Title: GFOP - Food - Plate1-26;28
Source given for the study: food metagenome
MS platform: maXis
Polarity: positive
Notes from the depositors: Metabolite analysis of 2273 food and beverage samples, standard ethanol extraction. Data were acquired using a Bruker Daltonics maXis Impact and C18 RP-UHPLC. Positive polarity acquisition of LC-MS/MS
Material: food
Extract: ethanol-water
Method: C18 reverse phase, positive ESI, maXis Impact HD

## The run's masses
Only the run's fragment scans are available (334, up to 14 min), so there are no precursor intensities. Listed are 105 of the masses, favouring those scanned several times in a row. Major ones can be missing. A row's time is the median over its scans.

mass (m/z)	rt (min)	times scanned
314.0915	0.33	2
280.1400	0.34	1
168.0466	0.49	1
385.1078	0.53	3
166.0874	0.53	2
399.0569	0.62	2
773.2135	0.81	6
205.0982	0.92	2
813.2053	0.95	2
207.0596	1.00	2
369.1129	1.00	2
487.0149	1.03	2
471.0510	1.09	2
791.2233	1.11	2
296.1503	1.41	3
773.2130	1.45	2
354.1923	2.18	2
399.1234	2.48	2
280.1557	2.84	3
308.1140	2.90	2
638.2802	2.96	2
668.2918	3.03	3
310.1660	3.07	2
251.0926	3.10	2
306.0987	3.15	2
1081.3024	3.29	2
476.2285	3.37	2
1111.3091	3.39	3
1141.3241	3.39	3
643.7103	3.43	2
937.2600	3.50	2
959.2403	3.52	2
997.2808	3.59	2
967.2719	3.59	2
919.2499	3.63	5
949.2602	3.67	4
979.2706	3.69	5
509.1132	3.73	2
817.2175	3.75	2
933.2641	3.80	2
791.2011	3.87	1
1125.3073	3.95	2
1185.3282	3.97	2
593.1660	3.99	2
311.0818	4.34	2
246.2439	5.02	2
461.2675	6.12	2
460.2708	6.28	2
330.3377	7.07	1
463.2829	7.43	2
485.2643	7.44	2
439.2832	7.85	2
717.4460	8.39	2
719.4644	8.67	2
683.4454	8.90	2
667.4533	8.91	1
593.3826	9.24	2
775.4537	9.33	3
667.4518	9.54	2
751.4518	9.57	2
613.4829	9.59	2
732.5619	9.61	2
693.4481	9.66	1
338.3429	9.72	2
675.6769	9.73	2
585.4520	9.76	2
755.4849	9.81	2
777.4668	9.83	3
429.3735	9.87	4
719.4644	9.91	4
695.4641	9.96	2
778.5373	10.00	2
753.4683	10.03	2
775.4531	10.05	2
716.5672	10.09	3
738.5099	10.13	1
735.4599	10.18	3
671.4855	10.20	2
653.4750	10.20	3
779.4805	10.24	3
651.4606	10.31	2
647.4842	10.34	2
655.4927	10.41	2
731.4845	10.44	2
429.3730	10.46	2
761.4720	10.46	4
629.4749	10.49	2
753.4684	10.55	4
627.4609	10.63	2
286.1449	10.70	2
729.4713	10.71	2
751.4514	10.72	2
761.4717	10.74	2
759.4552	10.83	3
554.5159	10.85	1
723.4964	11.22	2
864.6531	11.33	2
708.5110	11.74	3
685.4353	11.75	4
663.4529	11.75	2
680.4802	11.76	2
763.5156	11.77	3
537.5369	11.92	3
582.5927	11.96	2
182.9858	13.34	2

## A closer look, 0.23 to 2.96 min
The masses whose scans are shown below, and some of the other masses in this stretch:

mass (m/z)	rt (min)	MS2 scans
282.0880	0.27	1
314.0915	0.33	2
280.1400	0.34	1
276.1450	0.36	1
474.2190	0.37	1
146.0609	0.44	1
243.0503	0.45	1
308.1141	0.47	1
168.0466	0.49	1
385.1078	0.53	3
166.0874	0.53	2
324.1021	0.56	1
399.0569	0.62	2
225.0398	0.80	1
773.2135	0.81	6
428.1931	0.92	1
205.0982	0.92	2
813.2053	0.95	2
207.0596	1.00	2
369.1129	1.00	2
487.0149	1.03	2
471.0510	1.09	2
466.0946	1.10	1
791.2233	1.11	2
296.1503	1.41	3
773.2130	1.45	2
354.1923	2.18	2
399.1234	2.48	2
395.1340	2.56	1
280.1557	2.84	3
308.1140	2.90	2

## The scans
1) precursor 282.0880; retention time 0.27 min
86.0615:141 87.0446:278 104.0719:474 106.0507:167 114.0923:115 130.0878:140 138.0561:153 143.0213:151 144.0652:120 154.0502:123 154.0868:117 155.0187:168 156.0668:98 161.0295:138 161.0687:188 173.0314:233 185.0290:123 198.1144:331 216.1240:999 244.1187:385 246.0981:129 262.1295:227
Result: Low-mass fragments fit 156.0668 C7H10NO3+, 138.0561 C7H8NO2+, 130.0878 C6H12NO2+, 114.0923 C6H12NO+, 104.0719 C4H10NO2+, 87.0446 C4H7O2+, 86.0615 C4H8NO+.

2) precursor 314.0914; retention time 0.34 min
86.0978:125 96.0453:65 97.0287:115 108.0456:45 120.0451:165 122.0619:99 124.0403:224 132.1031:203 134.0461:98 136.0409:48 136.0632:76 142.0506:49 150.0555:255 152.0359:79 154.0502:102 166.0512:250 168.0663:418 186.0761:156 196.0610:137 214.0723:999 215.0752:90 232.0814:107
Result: Tentative composition C11H16N5O4S+. A better scan would help confirm this. (p = 0.71).
Assigned peaks:
  86.0978: C5H12N+
  96.0453: C5H6NO+
  97.0287: C5H5O2+
  108.0456: C6H6NO+
  120.0451: C7H6NO+
  122.0619: C7H8NO+
  124.0403: C6H6NO2+
  136.0409: C7H6NO2+
  136.0632: C5H6N5+
  142.0506: C6H8NO3+
  150.0555: C8H8NO2+
  152.0359: C7H6NO3+
  154.0502: C7H8NO3+
  166.0512: C8H8NO3+
  168.0663: C8H10NO3+
  186.0761: C6H10N4O3+•
  196.0610: C9H10NO4+

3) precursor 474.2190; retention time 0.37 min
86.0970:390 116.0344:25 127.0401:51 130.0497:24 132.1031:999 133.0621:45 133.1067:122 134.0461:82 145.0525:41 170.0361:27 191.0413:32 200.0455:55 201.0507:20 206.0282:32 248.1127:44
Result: Low-mass fragments fit 132.1031 C6H14NO2+, 127.0401 C6H7O3+, 86.0970 C5H12N+.

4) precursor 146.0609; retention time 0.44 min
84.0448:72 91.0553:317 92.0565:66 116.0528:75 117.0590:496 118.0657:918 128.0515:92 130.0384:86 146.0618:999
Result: The ion is C9H8NO+. A better scan would help confirm this. (p = 0.94).
Assigned peaks:
  91.0553: C7H7+ (C2HNO lost)
  117.0590: C8H7N+•
  118.0657: C8H8N+ (CO lost)
  146.0618: C9H8NO+ (precursor)

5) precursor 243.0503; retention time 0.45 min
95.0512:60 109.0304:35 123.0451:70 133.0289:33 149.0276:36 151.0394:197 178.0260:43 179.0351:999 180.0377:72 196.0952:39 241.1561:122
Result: Losses from the precursor: CH2O2 + H2O to 179.0351. Ranked ion formulas (unconfirmed): C10H11O7+, score 0.64. The first would be C10H10O7 as [M+H]+. If C10H11O7+: peaks explained: 179.0351 C9H7O4+, 151.0394 C8H7O3+, 123.0451 C7H7O2+.

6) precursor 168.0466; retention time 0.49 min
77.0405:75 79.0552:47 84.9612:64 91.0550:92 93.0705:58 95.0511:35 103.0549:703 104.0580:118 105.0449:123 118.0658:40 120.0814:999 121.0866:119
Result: Low-mass fragments fit 120.0814 C8H10N+, 105.0449 C6H5N2+, 103.0549 C8H7+, 93.0705 C7H9+, 91.0550 C7H7+.

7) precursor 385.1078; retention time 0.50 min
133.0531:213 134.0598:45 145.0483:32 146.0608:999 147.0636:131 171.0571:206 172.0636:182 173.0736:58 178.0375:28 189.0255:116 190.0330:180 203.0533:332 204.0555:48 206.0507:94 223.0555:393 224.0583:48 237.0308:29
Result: [M+H]+ of C16H20N2O7S; a weak lead is OCC1OC(SC(Cc2c[nH]c3cccc(O)c23)=NO)C(O)C(O)C1O or something close to it. (p = 0.52).
Assigned peaks:
  133.0531: C8H7NO+•
  146.0608: C9H8NO+
  171.0571: C10H7N2O+
  172.0636: C10H8N2O+•
  189.0255: C10H7NOS+•
  190.0330: C10H8NOS+
  203.0533: C12H11OS+
  223.0555: C10H11N2O2S+
Possible structures for C16H20N2O7S [M+H]+ (probability):
  OCC1OC(SC(Cc2c[nH]c3cccc(O)c23)=NO)C(O)C(O)C1O: 41%
  OCC1OC(SC(Cc2c[nH]c3ccc(O)cc23)=NO)C(O)C(O)C1O (in silico): 6%
  none of these: 53%

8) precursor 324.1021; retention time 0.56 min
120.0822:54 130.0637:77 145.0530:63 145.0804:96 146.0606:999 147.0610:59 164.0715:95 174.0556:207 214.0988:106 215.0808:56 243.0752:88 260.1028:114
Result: Ranked ion formulas (unconfirmed): C14H18N3O4S+, score 0.67. The first would be C14H17N3O4S as [M+H]+. If C14H18N3O4S+: fragment formulas: 214.0988 C12H12N3O+, 174.0556 C10H8NO2+, 164.0715 C9H10NO2+, 146.0606 C9H8NO+, 145.0804 C6H13N2S+, 120.0822 C8H10N+.

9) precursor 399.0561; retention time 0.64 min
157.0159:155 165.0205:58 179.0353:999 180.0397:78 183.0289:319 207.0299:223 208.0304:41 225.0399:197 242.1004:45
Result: Tentative composition C16H15O12+. (p = 0.61).
Assigned peaks:
  179.0353: C9H7O4+
  207.0299: C10H7O5+
  225.0399: C10H9O6+

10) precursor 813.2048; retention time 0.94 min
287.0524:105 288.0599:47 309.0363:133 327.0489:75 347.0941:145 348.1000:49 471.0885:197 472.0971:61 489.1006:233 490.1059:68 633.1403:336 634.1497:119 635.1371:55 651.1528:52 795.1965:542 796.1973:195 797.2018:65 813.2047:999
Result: Losses from the precursor: H2O to 795.1965, C6H12O6 to 633.1403, C12H20O10 to 489.1006.

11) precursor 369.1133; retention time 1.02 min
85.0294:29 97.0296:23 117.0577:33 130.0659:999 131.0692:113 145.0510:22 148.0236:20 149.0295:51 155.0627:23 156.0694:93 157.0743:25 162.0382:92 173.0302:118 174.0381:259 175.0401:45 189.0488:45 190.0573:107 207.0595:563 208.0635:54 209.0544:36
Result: [M+H]+ of C16H20N2O6S, probably 3-Indolylmethyldesulfoglucosinolate, OCC1OC(SC(Cc2c[nH]c3ccccc23)=NO)C(O)C(O)C1O. (p = 0.77).
Assigned peaks:
  130.0659: C9H8N+ indolylmethyl (quinolinium)
  162.0382: C9H8NS+
  173.0302: C10H7NS+•
  174.0381: C10H8NS+
  189.0488: C10H9N2S+
  190.0573: C10H10N2S+•
  207.0595: C10H11N2OS+ (piece *SC(Cc1c[nH]c2ccccc12)=NO)
Possible structures for C16H20N2O6S [M+H]+ (probability):
  3-Indolylmethyldesulfoglucosinolate, OCC1OC(SC(Cc2c[nH]c3ccccc23)=NO)C(O)C(O)C1O: 77%
  none of these: 23%

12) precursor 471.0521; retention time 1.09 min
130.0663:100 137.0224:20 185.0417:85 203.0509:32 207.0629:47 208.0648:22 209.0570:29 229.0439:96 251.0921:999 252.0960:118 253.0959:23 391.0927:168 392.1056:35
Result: The ion is C16H20N2NaO9S2+. Another ion of the same compound would help confirm this.

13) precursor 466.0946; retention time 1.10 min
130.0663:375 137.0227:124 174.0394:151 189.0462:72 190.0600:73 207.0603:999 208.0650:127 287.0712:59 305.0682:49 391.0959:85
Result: C16H24N3O9S2+; most likely C16H20N2O9S2 as [M+NH4]+. No structure assigned. (p = 0.92). Likely class: Organooxygen compounds.
Assigned peaks:
  130.0663: C9H8N+
  137.0227: C5H3N3O2+•
  207.0603: C10H11N2OS+
  287.0712: C11H15N2O5S+

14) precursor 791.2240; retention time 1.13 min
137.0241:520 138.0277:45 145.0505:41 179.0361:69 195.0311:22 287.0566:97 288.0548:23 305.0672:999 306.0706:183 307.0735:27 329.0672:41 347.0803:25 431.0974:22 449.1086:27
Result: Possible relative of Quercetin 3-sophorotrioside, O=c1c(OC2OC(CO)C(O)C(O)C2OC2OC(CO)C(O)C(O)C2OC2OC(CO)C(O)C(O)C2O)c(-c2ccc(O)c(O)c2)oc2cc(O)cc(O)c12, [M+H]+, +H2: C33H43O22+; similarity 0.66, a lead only.

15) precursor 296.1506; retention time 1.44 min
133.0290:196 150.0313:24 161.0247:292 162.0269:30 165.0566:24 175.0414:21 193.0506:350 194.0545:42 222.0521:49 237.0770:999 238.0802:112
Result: [M]+ of C15H22NO5; best candidate, uncertain: COc1cc(C=CC(=O)OCC[N+](C)(C)C)cc(O)c1O. (p = 0.68).
Assigned peaks:
  133.0290: C8H5O2+
  161.0247: C9H5O3+
  193.0506: C10H9O4+
  237.0770: C12H13O5+ (C3H9N lost)
Possible structures for C15H22NO5 [M]+ (probability):
  COc1cc(C=CC(=O)OCC[N+](C)(C)C)cc(O)c1O: 68%
  none of these: 32%

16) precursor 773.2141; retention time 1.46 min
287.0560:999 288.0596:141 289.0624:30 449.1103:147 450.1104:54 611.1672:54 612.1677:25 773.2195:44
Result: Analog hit: Cyanidin-3-O-sambubioside-5-O-glucoside | OCC1OC(Oc2cc(O)cc3[o+]c(-c4ccc(O)c(O)c4)c(OC4OC(CO)C(O)C(O)C4OC4OCC(O)C(O)C4O)cc23)C(O)C(O)C1O | [M]+ | delta +30.0106 | +CH2O. That gives C33H41O21+.
Assigned peaks:
  287.0560: C15H11O6+
  449.1103: C21H21O11+
  611.1672: C27H31O16+
  773.2195: C33H41O21+ (precursor)

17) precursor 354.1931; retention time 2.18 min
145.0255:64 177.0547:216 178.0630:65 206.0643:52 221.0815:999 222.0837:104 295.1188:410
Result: C18H28NO6+; most likely C18H28NO6 as [M]+. No structure assigned. (p = 0.73). Likely class: Cinnamic acids and derivatives.
Assigned peaks:
  221.0815: C12H13O4+
  295.1188: C15H19O6+ (C3H9N lost)

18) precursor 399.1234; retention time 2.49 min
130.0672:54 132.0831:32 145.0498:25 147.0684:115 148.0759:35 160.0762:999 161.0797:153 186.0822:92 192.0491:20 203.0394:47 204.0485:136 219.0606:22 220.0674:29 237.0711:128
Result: C17H23N2O7S+; most likely C17H22N2O7S as [M+H]+. No structure assigned. (p = 0.96).
Assigned peaks:
  147.0684: C9H9NO+•
  160.0762: C10H10NO+
  203.0394: C8H11O4S+
  204.0485: C11H10NOS+
  237.0711: C11H13N2O2S+
Possible structures for C17H22N2O7S [M+H]+ (probability):
  COc1cccc2[nH]cc(CC(=NO)SC3OC(CO)C(O)C(O)C3O)c12: 49%
  none of these: 51%

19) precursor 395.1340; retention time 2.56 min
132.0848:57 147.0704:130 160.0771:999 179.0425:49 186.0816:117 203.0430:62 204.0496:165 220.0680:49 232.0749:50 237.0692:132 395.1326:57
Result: Tentative composition C17H24NaO9+. A better scan would help confirm this. Much of the strong signal is not assigned to this ion.

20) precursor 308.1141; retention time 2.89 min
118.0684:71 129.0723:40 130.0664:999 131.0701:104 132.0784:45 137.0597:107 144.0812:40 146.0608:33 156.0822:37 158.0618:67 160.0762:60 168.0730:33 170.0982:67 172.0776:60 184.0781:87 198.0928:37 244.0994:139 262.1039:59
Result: C15H18NO6+; most likely C15H17NO6 as [M+H]+. No structure assigned. (p = 0.96).
Assigned peaks:
  130.0664: C9H8N+
  137.0597: C8H9O2+
  144.0812: C10H10N+
  158.0618: C10H8NO+
  160.0762: C10H10NO+
  170.0982: C12H12N+
  172.0776: C11H10NO+
  244.0994: C14H14NO3+ (CH2O2 + H2O lost)

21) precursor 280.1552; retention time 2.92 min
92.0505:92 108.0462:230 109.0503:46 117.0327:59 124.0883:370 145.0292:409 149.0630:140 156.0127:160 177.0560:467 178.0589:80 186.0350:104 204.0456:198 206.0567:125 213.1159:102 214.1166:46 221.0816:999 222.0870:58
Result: Losses from the precursor: C3H9N to 221.0816. Ranked ion formulas (unconfirmed): C15H22NO4+, score 0.63. If C15H22NO4+: assigned product ions: 221.0816 C12H13O4+, 177.0560 C10H9O3+, 145.0292 C9H5O2+, 92.0505 C6H6N+.

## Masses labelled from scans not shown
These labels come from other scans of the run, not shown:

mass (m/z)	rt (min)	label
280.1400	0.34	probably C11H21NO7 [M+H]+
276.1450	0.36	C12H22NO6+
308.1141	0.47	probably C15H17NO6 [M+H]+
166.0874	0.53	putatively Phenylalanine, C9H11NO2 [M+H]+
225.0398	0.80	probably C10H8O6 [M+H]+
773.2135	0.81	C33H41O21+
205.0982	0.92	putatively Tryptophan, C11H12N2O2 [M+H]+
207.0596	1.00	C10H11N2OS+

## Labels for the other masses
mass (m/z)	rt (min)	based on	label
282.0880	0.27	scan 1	no label
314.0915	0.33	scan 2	tentatively C11H16N5O4S+
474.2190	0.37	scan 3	no label
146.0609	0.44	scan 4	probably C9H8NO+
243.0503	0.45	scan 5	no label
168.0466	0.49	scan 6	no label
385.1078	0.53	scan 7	tentatively OCC1OC(SC(Cc2c[nH]c3cccc(O)c23)=NO)C(O)C(O)C1O or an isomer, C16H20N2O7S [M+H]+
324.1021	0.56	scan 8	no label
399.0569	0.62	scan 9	tentatively C16H15O12+
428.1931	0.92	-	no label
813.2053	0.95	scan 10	no label
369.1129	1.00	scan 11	likely 3-Indolylmethyldesulfoglucosinolate, C16H20N2O6S [M+H]+
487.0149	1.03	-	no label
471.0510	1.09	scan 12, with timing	probably [M+Na]+ of the molecule that gives 466.0946 (C16H20N2O9S2)
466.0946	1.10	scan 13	probably C16H20N2O9S2 [M+NH4]+
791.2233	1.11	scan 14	no label
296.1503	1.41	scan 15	tentatively COc1cc(C=CC(=O)OCC[N+](C)(C)C)cc(O)c1O, C15H22NO5 [M]+
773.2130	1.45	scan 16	C33H41O21+
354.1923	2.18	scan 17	probably C18H28NO6 [M]+
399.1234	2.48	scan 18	probably C17H22N2O7S [M+H]+
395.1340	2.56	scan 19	tentatively C17H24NaO9+ (the spectrum may be mixed)
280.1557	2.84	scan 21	no label
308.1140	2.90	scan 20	probably C15H17NO6 [M+H]+

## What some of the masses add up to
- At 1.10 min, 2 masses probably come from one molecule, C16H20N2O9S2: 466.0946 [M+NH4]+ and 471.0510 [M+Na]+.